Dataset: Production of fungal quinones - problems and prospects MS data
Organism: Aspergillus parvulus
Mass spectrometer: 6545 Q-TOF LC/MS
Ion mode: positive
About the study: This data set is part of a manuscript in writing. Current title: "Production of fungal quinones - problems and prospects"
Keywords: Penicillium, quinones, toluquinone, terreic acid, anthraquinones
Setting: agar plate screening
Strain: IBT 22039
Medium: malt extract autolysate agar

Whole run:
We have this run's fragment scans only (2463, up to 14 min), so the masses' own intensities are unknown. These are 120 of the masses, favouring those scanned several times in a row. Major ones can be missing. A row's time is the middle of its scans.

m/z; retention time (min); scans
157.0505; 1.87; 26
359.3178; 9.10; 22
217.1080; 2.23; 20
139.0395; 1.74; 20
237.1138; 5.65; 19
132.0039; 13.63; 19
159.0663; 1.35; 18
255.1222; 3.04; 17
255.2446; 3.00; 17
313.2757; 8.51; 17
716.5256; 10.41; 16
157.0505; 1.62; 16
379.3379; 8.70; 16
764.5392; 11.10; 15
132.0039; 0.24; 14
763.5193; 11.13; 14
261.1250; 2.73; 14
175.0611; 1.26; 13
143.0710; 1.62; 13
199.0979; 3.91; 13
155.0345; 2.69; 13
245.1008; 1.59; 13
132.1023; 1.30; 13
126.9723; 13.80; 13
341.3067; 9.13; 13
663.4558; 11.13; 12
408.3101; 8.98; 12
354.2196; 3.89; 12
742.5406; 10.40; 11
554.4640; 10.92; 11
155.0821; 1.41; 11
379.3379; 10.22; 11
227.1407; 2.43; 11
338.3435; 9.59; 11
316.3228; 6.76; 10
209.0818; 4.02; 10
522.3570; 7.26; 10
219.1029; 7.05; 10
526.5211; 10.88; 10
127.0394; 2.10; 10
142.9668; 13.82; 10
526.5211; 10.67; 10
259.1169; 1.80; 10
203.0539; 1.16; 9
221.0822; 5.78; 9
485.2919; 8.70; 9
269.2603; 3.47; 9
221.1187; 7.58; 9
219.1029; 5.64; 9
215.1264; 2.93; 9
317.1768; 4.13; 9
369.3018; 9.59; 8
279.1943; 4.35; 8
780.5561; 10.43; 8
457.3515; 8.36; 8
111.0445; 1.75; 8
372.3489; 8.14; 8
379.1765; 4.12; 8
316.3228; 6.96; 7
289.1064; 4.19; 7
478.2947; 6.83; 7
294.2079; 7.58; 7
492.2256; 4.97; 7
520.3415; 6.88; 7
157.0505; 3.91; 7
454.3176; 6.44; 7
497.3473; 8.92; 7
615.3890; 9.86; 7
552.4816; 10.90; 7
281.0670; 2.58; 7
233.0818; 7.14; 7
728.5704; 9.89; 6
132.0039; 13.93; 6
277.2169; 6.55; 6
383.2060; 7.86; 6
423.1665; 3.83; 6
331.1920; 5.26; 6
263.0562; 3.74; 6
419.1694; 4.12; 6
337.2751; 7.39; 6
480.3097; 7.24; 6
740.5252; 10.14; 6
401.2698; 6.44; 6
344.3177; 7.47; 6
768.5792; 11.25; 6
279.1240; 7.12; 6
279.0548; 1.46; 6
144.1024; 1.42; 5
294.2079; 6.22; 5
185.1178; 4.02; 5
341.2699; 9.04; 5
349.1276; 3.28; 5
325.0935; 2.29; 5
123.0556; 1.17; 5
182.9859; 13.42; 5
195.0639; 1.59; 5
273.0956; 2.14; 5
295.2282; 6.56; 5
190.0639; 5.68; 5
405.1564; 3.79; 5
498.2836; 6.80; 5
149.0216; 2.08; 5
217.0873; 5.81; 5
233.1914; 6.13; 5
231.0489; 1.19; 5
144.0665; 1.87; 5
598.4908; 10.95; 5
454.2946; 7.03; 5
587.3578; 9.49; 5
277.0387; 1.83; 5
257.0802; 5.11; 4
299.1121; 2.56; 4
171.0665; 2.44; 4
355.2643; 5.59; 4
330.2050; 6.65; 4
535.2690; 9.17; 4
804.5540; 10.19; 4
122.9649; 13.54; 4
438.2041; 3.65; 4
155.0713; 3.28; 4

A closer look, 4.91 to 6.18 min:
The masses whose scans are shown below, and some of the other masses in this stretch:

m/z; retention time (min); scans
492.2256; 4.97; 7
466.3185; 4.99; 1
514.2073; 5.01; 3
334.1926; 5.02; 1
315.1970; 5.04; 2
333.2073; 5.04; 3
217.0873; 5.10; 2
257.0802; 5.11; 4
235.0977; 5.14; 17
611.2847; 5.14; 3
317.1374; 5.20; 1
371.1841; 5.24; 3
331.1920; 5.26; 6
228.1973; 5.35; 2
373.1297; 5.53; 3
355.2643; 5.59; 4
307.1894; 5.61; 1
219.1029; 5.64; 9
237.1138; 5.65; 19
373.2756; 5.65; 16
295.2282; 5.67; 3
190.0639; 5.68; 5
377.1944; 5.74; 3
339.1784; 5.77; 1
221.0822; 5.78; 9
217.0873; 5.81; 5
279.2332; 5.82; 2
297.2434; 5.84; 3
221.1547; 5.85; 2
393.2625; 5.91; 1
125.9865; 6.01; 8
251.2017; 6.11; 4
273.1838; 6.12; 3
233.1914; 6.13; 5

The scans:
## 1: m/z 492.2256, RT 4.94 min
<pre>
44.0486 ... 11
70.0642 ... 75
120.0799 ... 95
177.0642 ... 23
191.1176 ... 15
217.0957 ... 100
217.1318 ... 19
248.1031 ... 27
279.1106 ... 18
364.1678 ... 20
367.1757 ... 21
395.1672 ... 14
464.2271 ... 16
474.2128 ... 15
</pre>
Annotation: C26H30N5O5+; most likely C26H29N5O5 as [M+H]+. No structure assigned. Class: Carboxylic acids and derivatives.
Fragment ions:
  44.0486 C2H6N+
  70.0642 C4H8N+
  120.0799 C8H10N+
  177.0642 C9H9N2O2+
  191.1176 C11H15N2O+
  217.0957 C12H13N2O2+
  217.1318 C13H17N2O+
  279.1106 C17H15N2O2+
  364.1678 C24H20N4+•
  395.1672 C21H23N4O4+ (C5H7NO lost)
  464.2271 C25H30N5O4+ (CO lost)
  474.2128 C26H28N5O4+ (H2O lost)
Candidates for C26H29N5O5 [M+H]+, with the chance of each:
  CC1NC(=O)CNC(=O)c2ccccc2NC(=O)C2CCCN2C(=O)C(Cc2ccccc2)NC1=O (in silico) 0.16
  something else 0.84

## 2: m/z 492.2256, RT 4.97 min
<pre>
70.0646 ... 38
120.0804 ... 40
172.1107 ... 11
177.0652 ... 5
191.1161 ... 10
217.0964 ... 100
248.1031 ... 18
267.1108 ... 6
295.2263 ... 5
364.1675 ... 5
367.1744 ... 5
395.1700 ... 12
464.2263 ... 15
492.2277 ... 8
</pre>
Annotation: C26H30N5O5+; most likely C26H29N5O5 as [M+H]+. No structure assigned. Class: Carboxylic acids and derivatives.
Fragment ions:
  70.0646 C4H8N+
  120.0804 C8H10N+
  172.1107 C12H14N+
  177.0652 C9H9N2O2+
  191.1161 C11H15N2O+
  217.0964 C12H13N2O2+
  267.1108 C16H15N2O2+
  367.1744 C20H23N4O3+ (C6H7NO2 lost)
  464.2263 C25H30N5O4+ (CO lost)
Candidates for C26H29N5O5 [M+H]+, with the chance of each:
  CC1NC(=O)CNC(=O)c2ccccc2NC(=O)C2CCCN2C(=O)C(Cc2ccccc2)NC1=O (in silico) 0.16
  something else 0.84

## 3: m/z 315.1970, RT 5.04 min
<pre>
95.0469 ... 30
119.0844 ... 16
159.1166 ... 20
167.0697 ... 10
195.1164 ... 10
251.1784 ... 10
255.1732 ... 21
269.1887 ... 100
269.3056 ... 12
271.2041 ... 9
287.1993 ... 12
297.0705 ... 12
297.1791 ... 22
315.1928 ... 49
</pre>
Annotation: Ion formula C20H27O3+; adduct and structure open.
Fragment ions:
  119.0844 C9H11+ (C11H16O3 lost)
  159.1166 C12H15+ (C8H12O3 lost)
  167.0697 C9H11O3+ (C11H16 lost)
  195.1164 C15H15+ (C5H12O3 lost)
  251.1784 C19H23+ (CH2O2 + H2O lost)
  255.1732 C18H23O+ (C2H4O2 lost)
  269.1887 C19H25O+ (CH2O2 lost)
  271.2041 C19H27O+ (CO2 lost)
  287.1993 C19H27O2+ (CO lost)
  315.1928 C20H27O3+ (precursor)

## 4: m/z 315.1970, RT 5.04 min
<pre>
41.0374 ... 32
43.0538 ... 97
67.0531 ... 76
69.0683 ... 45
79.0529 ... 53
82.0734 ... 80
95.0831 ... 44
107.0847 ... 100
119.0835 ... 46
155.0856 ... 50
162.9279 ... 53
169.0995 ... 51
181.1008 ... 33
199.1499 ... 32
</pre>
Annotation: Ion formula C20H27O3+; adduct and structure open.
Fragment ions:
  41.0374 C3H5+
  43.0538 C3H7+
  67.0531 C5H7+
  79.0529 C6H7+
  107.0847 C8H11+
  169.0995 C13H13+ (C7H14O3 lost)
  181.1008 C14H13+ (C6H14O3 lost)

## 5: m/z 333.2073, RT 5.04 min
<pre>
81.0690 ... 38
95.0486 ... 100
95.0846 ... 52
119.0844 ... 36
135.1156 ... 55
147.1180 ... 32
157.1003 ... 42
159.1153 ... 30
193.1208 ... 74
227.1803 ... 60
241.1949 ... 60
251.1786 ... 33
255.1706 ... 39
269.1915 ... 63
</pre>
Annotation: Ion formula C20H29O4+; adduct and structure open.
Fragment ions:
  81.0690 C6H9+
  95.0486 C6H7O+
  95.0846 C7H11+
  119.0844 C9H11+
  135.1156 C10H15+ (C10H14O4 lost)
  157.1003 C12H13+ (C8H16O4 lost)
  159.1153 C12H15+ (C8H14O4 lost)
  193.1208 C12H17O2+ (C8H12O2 lost)
  251.1786 C19H23+

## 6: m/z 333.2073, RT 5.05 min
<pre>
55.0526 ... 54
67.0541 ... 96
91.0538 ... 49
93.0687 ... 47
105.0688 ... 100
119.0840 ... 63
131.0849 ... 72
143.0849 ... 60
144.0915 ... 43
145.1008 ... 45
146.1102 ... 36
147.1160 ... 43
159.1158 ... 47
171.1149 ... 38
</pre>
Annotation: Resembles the [M+H]+ spectrum of 3-methylidene-4-[(E)-3-methyl-4-(4-methyl-5-oxooxolan-2-yl)but-2-enyl]oxolan-2-one (C=C1C(=O)OCC1CC=C(C)CC1CC(C)C(=O)O1, m/z 265.1434); the precursor differs by +C5H8. Likely C20H28O4, observed as [M+H]+. The formula is firmer than the structure.
Fragment ions:
  67.0541 C5H7+
  91.0538 C7H7+
  93.0687 C7H9+
  105.0688 C8H9+
  119.0840 C9H11+
  131.0849 C10H11+
  143.0849 C11H11+ (C9H18O4 lost)
  144.0915 C11H12+•
  145.1008 C11H13+ (C9H16O4 lost)
  147.1160 C11H15+ (C9H14O4 lost)
  159.1158 C12H15+ (C8H14O4 lost)
  171.1149 C13H15+ (C7H14O4 lost)

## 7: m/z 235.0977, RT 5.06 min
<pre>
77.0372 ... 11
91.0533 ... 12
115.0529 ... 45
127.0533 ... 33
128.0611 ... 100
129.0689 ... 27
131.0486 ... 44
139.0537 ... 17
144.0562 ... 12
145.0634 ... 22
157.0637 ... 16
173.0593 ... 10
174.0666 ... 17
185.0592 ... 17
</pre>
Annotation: Ion formula C13H15O4+; adduct and structure open.
Fragment ions:
  77.0372 C6H5+ (C7H10O4 lost)
  91.0533 C7H7+ (C6H8O4 lost)
  115.0529 C9H7+ (C4H8O4 lost)
  127.0533 C10H7+ (C3H8O4 lost)
  128.0611 C10H8+•
  129.0689 C10H9+ (C3H6O4 lost)
  131.0486 C9H7O+ (C4H8O3 lost)
  139.0537 C11H7+
  144.0562 C10H8O+•
  145.0634 C10H9O+ (C3H6O3 lost)
  157.0637 C11H9O+ (C2H6O3 lost)
  173.0593 C11H9O2+ (C2H6O2 lost)
  174.0666 C11H10O2+•
  185.0592 C12H9O2+

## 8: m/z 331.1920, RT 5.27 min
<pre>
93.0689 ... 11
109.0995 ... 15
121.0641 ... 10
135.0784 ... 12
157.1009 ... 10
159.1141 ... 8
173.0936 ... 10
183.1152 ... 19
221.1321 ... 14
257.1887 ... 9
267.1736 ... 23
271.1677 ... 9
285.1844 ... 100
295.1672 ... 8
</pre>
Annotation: C20H27O4+; most likely C20H26O4 as [M+H]+. No structure assigned.
Fragment ions:
  93.0689 C7H9+
  109.0995 C8H13+
  121.0641 C8H9O+
  157.1009 C12H13+ (C8H14O4 lost)
  183.1152 C14H15+ (C6H12O4 lost)
  221.1321 C17H17+
  257.1887 C18H25O+ (C2H2O3 lost)
  267.1736 C19H23O+ (CH2O2 + H2O lost)
  271.1677 C18H23O2+ (C2H4O2 lost)
  285.1844 C19H25O2+ (CH2O2 lost)
  295.1672 C20H23O2+ (2 H2O lost)

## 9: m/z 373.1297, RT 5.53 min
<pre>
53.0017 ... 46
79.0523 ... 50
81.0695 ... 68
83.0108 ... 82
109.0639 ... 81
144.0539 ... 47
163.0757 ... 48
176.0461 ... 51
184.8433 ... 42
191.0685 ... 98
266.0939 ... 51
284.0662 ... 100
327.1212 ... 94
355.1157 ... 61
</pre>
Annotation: Ion formula probably C20H21O7+.
Fragment ions:
  53.0017 C3HO+
  81.0695 C6H9+
  109.0639 C7H9O+
  176.0461 C10H8O3+•
  191.0685 C11H11O3+ (C9H10O4 lost)
  284.0662 C16H12O5+•
  327.1212 C19H19O5+ (CH2O2 lost)
  355.1157 C20H19O6+ (H2O lost)

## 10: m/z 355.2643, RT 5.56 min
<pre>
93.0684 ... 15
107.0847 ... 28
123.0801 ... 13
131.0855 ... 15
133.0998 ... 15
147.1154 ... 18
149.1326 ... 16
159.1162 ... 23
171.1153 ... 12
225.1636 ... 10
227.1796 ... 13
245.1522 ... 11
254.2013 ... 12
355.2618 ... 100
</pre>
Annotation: Ion formula C24H35O2+; adduct and structure open.
Fragment ions:
  93.0684 C7H9+
  107.0847 C8H11+
  123.0801 C8H11O+
  131.0855 C10H11+
  133.0998 C10H13+
  147.1154 C11H15+
  159.1162 C12H15+ (C12H20O2 lost)
  171.1153 C13H15+ (C11H20O2 lost)
  245.1522 C16H21O2+ (C8H14 lost)
  254.2013 C19H26+•
  355.2618 C24H35O2+ (precursor)

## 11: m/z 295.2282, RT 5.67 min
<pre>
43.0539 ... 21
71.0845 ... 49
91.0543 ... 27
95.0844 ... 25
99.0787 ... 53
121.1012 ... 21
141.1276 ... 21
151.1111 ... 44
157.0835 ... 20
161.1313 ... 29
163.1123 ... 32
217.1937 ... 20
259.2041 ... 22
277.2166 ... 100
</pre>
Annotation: Ion formula C18H31O3+; adduct and structure open.
Fragment ions:
  43.0539 C3H7+
  71.0845 C5H11+
  91.0543 C7H7+
  95.0844 C7H11+
  121.1012 C9H13+ (C9H18O3 lost)
  151.1111 C10H15O+ (C8H16O2 lost)
  161.1313 C12H17+ (C6H14O3 lost)
  217.1937 C16H25+ (C2H6O3 lost)
  259.2041 C18H27O+ (2 H2O lost)

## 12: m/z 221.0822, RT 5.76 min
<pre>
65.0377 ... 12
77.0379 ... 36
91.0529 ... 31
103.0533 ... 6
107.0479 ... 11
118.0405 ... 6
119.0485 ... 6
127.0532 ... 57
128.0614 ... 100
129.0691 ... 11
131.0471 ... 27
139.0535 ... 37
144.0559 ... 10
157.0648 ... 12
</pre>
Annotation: Ion formula C12H13O4+; adduct and structure open.
Fragment ions:
  65.0377 C5H5+ (C7H8O4 lost)
  77.0379 C6H5+ (C6H8O4 lost)
  91.0529 C7H7+ (C5H6O4 lost)
  103.0533 C8H7+ (C4H6O4 lost)
  107.0479 C7H7O+ (C5H6O3 lost)
  119.0485 C8H7O+ (C4H6O3 lost)
  127.0532 C10H7+ (C2H6O4 lost)
  128.0614 C10H8+•
  129.0691 C10H9+ (C2H4O4 lost)
  139.0535 C11H7+
  144.0559 C10H8O+•

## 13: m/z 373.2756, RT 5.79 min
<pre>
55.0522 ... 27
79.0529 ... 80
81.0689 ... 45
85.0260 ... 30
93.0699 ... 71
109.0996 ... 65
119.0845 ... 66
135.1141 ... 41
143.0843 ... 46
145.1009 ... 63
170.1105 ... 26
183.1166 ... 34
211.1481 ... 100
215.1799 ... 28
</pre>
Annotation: Ion formula C24H37O3+; adduct and structure open.
Fragment ions:
  79.0529 C6H7+
  81.0689 C6H9+
  93.0699 C7H9+
  109.0996 C8H13+
  119.0845 C9H11+
  143.0843 C11H11+
  145.1009 C11H13+
  183.1166 C14H15+ (C10H22O3 lost)

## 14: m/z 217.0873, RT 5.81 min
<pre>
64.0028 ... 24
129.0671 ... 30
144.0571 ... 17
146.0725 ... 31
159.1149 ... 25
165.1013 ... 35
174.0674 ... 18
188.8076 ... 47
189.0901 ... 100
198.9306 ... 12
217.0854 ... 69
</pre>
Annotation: Ion formula probably C13H13O3+.

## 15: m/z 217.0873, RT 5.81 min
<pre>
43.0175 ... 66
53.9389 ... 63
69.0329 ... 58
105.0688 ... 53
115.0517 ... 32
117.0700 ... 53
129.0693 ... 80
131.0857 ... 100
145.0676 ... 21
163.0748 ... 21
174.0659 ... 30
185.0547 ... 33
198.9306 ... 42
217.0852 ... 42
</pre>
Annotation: Ion formula C13H13O3+; adduct and structure open.
Fragment ions:
  43.0175 C2H3O+ (C11H10O2 lost)
  69.0329 C4H5O+ (C9H8O2 lost)
  105.0688 C8H9+ (C5H4O3 lost)
  117.0700 C9H9+ (C4H4O3 lost)
  129.0693 C10H9+ (C3H4O3 lost)
  163.0748 C10H11O2+ (C3H2O lost)
  174.0659 C11H10O2+•
  217.0852 C13H13O3+ (precursor)
Candidates for C13H12O3 [M+H]+, with the chance of each:
  3-ethenyl-6-methoxy-4-methylchromen-2-one, C=Cc1c(C)c2cc(OC)ccc2oc1=O 0.16
  something else 0.84

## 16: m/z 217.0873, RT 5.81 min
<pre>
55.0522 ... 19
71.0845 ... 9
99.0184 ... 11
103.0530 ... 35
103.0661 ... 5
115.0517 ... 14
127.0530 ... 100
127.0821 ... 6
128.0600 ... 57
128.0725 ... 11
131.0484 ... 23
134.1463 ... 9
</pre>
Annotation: C13H13O3+; most likely C13H12O3 as [M+H]+. No structure assigned.
Fragment ions:
  103.0530 C8H7+ (C5H6O3 lost)
  127.0530 C10H7+ (C3H6O3 lost)
  131.0484 C9H7O+ (C4H6O2 lost)
Candidates for C13H12O3 [M+H]+, with the chance of each:
  2-(naphthalen-2-yloxy)propanoic acid, CC(Oc1ccc2ccccc2c1)C(=O)O 0.19
  6-(2-Methoxyvinyl)-7-methyl-2H-1-benzopyran-2-one, COC=Cc1cc2ccc(=O)oc2cc1C 0.03
  something else 0.78

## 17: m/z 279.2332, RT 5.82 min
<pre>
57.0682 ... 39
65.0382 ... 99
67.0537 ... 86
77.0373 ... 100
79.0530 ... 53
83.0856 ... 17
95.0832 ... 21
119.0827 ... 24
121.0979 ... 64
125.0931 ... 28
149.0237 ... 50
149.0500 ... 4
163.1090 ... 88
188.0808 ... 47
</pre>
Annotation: C18H31O2+; most likely C18H30O2 as [M+H]+. No structure assigned. Much of the strong signal is not assigned to this ion.

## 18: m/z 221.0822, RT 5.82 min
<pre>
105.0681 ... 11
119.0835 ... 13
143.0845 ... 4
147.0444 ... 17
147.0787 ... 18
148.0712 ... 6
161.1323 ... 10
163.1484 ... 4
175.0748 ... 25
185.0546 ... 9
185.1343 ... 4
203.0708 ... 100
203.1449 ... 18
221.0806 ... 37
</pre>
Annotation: C12H13O4+; most likely C12H12O4 as [M+H]+. No structure assigned.

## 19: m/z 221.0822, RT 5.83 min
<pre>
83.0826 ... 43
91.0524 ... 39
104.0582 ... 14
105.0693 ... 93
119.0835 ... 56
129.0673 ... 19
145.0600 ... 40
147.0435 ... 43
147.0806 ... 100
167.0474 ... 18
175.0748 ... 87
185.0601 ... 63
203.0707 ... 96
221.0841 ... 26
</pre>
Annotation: Ion formula C12H13O4+; adduct and structure open.

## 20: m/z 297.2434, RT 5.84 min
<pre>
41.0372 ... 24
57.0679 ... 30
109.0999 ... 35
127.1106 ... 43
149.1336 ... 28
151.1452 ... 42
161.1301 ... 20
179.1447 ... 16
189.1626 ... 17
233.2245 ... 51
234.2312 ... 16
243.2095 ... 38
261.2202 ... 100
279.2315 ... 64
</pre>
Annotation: Ion formula C18H33O3+; adduct and structure open.
Fragment ions:
  109.0999 C8H13+ (C10H20O3 lost)
  127.1106 C8H15O+ (C10H18O2 lost)
  233.2245 C17H29+ (CH2O2 + H2O lost)
  243.2095 C18H27+ (3 H2O lost)
  261.2202 C18H29O+ (2 H2O lost)
  279.2315 C18H31O2+ (H2O lost)

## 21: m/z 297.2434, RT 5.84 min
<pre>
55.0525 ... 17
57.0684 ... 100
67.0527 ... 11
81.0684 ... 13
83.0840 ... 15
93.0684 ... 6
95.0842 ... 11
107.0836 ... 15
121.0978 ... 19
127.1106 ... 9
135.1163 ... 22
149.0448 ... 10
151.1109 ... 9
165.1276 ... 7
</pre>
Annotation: Ion formula C18H33O3+; adduct and structure open.

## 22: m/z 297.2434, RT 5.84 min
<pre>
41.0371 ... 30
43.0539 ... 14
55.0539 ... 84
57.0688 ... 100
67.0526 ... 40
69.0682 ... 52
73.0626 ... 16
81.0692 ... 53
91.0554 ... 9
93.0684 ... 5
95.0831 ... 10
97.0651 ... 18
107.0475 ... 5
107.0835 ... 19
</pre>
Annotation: Ion formula C18H33O3+; adduct and structure open. A better scan would help confirm this.
Fragment ions:
  43.0539 C3H7+
  55.0539 C4H7+
  57.0688 C4H9+
  81.0692 C6H9+
  93.0684 C7H9+
  97.0651 C6H9O+
  107.0475 C7H7O+

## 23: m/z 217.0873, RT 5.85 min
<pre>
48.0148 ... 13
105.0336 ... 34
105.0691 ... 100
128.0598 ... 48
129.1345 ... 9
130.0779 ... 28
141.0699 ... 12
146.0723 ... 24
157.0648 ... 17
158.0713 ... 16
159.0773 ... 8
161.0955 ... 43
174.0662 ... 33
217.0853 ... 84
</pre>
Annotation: C13H13O3+; most likely C13H12O3 as [M+H]+. No structure assigned.
Fragment ions:
  105.0336 C7H5O+ (C6H8O2 lost)
  105.0691 C8H9+ (C5H4O3 lost)
  141.0699 C11H9+ (C2H4O3 lost)
  146.0723 C10H10O+•
  158.0713 C11H10O+•
  161.0955 C11H13O+ (C2O2 lost)
  174.0662 C11H10O2+•
  217.0853 C13H13O3+ (precursor)
Candidates for C13H12O3 [M+H]+, with the chance of each:
  Phenethyl 2-furoate, O=C(OCCc1ccccc1)c1ccco1 0.05
  8-methoxy-2,3-dihydro-1H-cyclopenta[c]chromen-4-one, COc1ccc2oc(=O)c3c(c2c1)CCC3 0.04
  COc1cc2c3c(cc(=O)oc3c1)CCC2 0.03
  something else 0.88

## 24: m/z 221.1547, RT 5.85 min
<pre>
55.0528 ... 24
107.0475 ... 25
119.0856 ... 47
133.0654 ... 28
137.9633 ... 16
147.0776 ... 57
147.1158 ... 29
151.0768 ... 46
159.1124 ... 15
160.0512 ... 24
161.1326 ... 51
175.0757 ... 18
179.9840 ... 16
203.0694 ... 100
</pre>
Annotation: Ion formula probably C14H21O2+.

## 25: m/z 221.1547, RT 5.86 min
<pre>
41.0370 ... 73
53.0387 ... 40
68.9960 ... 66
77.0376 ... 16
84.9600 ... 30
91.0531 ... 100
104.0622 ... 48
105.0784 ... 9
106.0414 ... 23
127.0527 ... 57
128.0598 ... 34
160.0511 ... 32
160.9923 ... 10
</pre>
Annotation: C14H21O2+; most likely C14H20O2 as [M+H]+. No structure assigned.
Fragment ions:
  53.0387 C4H5+ (C10H16O2 lost)
  68.9960 C3HO2+ (C11H20 lost)
  77.0376 C6H5+ (C8H16O2 lost)
  91.0531 C7H7+ (C7H14O2 lost)
  104.0622 C8H8+•
  106.0414 C7H6O+•
Candidates for C14H20O2 [M+H]+, with the chance of each:
  CCCC(=O)OC(C)(C)Cc1ccccc1 0.28
  Hexyl phenylacetate, CCCCCCOC(=O)Cc1ccccc1 0.09
  3-Phenylpropyl isovalerate, CC(C)CC(=O)OCCCc1ccccc1 0.07
  8-phenyloctanoic acid, O=C(O)CCCCCCCc1ccccc1 0.03
  something else 0.53

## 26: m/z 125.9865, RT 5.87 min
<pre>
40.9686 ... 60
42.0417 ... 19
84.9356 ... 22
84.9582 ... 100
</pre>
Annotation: Likely inorganic or metal-containing ion.

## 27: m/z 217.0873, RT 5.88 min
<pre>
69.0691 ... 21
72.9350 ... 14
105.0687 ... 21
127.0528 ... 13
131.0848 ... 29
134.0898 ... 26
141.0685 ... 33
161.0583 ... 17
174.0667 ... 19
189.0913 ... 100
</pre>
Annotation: Ion formula probably C13H13O3+.
Fragment ions:
  69.0691 C5H9+ (C8H4O3 lost)
  105.0687 C8H9+ (C5H4O3 lost)
  127.0528 C10H7+ (C3H6O3 lost)
  131.0848 C10H11+ (C3H2O3 lost)
  141.0685 C11H9+ (C2H4O3 lost)
  161.0583 C10H9O2+ (C3H4O lost)
  174.0667 C11H10O2+•
Candidates for C13H12O3 [M+H]+, with the chance of each:
  CCC1=CC=C2OC=C(C=O)C(=O)C23CC13 0.12
  7-propan-2-ylidene-5H-cyclopenta[f][1,3]benzodioxol-6-one, CC(C)=C1C(=O)Cc2cc3c(cc21)OCO3 0.05
  Cc1c2c(c(C)c3c1CC(=O)O3)CC(=O)C2 0.04
  something else 0.79

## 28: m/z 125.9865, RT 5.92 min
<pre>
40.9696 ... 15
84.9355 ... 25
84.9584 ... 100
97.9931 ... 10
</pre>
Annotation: Likely inorganic or metal-containing ion.

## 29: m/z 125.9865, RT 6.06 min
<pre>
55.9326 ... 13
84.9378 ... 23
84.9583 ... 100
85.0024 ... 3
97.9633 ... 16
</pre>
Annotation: Likely inorganic or metal-containing ion.

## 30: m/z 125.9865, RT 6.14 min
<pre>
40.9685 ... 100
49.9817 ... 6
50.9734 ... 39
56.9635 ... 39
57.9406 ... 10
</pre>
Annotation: Likely inorganic or metal-containing ion.

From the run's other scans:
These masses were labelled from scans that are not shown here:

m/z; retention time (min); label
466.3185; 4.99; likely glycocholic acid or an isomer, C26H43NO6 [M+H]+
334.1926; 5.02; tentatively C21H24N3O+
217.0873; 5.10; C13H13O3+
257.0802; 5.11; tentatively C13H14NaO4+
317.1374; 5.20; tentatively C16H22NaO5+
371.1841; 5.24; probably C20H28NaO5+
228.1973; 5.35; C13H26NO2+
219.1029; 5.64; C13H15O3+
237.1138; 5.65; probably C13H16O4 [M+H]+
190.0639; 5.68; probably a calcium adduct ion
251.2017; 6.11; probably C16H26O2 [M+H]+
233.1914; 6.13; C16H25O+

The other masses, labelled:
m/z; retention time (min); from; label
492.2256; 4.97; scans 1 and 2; probably C26H29N5O5 [M+H]+
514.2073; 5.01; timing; probably [M+Na]+ of the molecule that gives 492.2256 (C26H29N5O5)
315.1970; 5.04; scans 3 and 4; C20H27O3+
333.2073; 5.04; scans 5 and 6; probably C20H28O4 [M+H]+
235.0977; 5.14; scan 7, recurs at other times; C13H15O4+ (perhaps background, or a peak's tail)
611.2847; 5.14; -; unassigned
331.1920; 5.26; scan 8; probably C20H26O4 [M+H]+
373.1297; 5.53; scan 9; tentatively C20H21O7+
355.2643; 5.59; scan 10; C24H35O2+
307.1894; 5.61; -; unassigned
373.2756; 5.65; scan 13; C24H37O3+
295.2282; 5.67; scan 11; C18H31O3+
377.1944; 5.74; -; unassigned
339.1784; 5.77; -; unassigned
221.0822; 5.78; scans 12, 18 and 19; probably C12H12O4 [M+H]+
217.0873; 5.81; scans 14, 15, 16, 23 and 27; probably C13H12O3 [M+H]+
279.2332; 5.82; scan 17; probably C18H30O2 [M+H]+ (the spectrum may be mixed)
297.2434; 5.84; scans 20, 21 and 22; C18H33O3+
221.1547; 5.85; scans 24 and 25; probably C14H20O2 [M+H]+
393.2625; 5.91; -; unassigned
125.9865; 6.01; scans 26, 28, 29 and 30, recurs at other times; probably an inorganic or metal-containing ion (perhaps background, or a peak's tail)
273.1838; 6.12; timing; probably [M+Na]+ of the molecule that gives 251.2017 (C16H26O2)

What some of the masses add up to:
- At 4.97 min, 2 masses probably come from one molecule, C26H29N5O5: 492.2256 [M+H]+ and 514.2073 [M+Na]+.
- At 6.11 min, 2 masses probably come from one molecule, C16H26O2: 251.2017 [M+H]+ and 273.1838 [M+Na]+.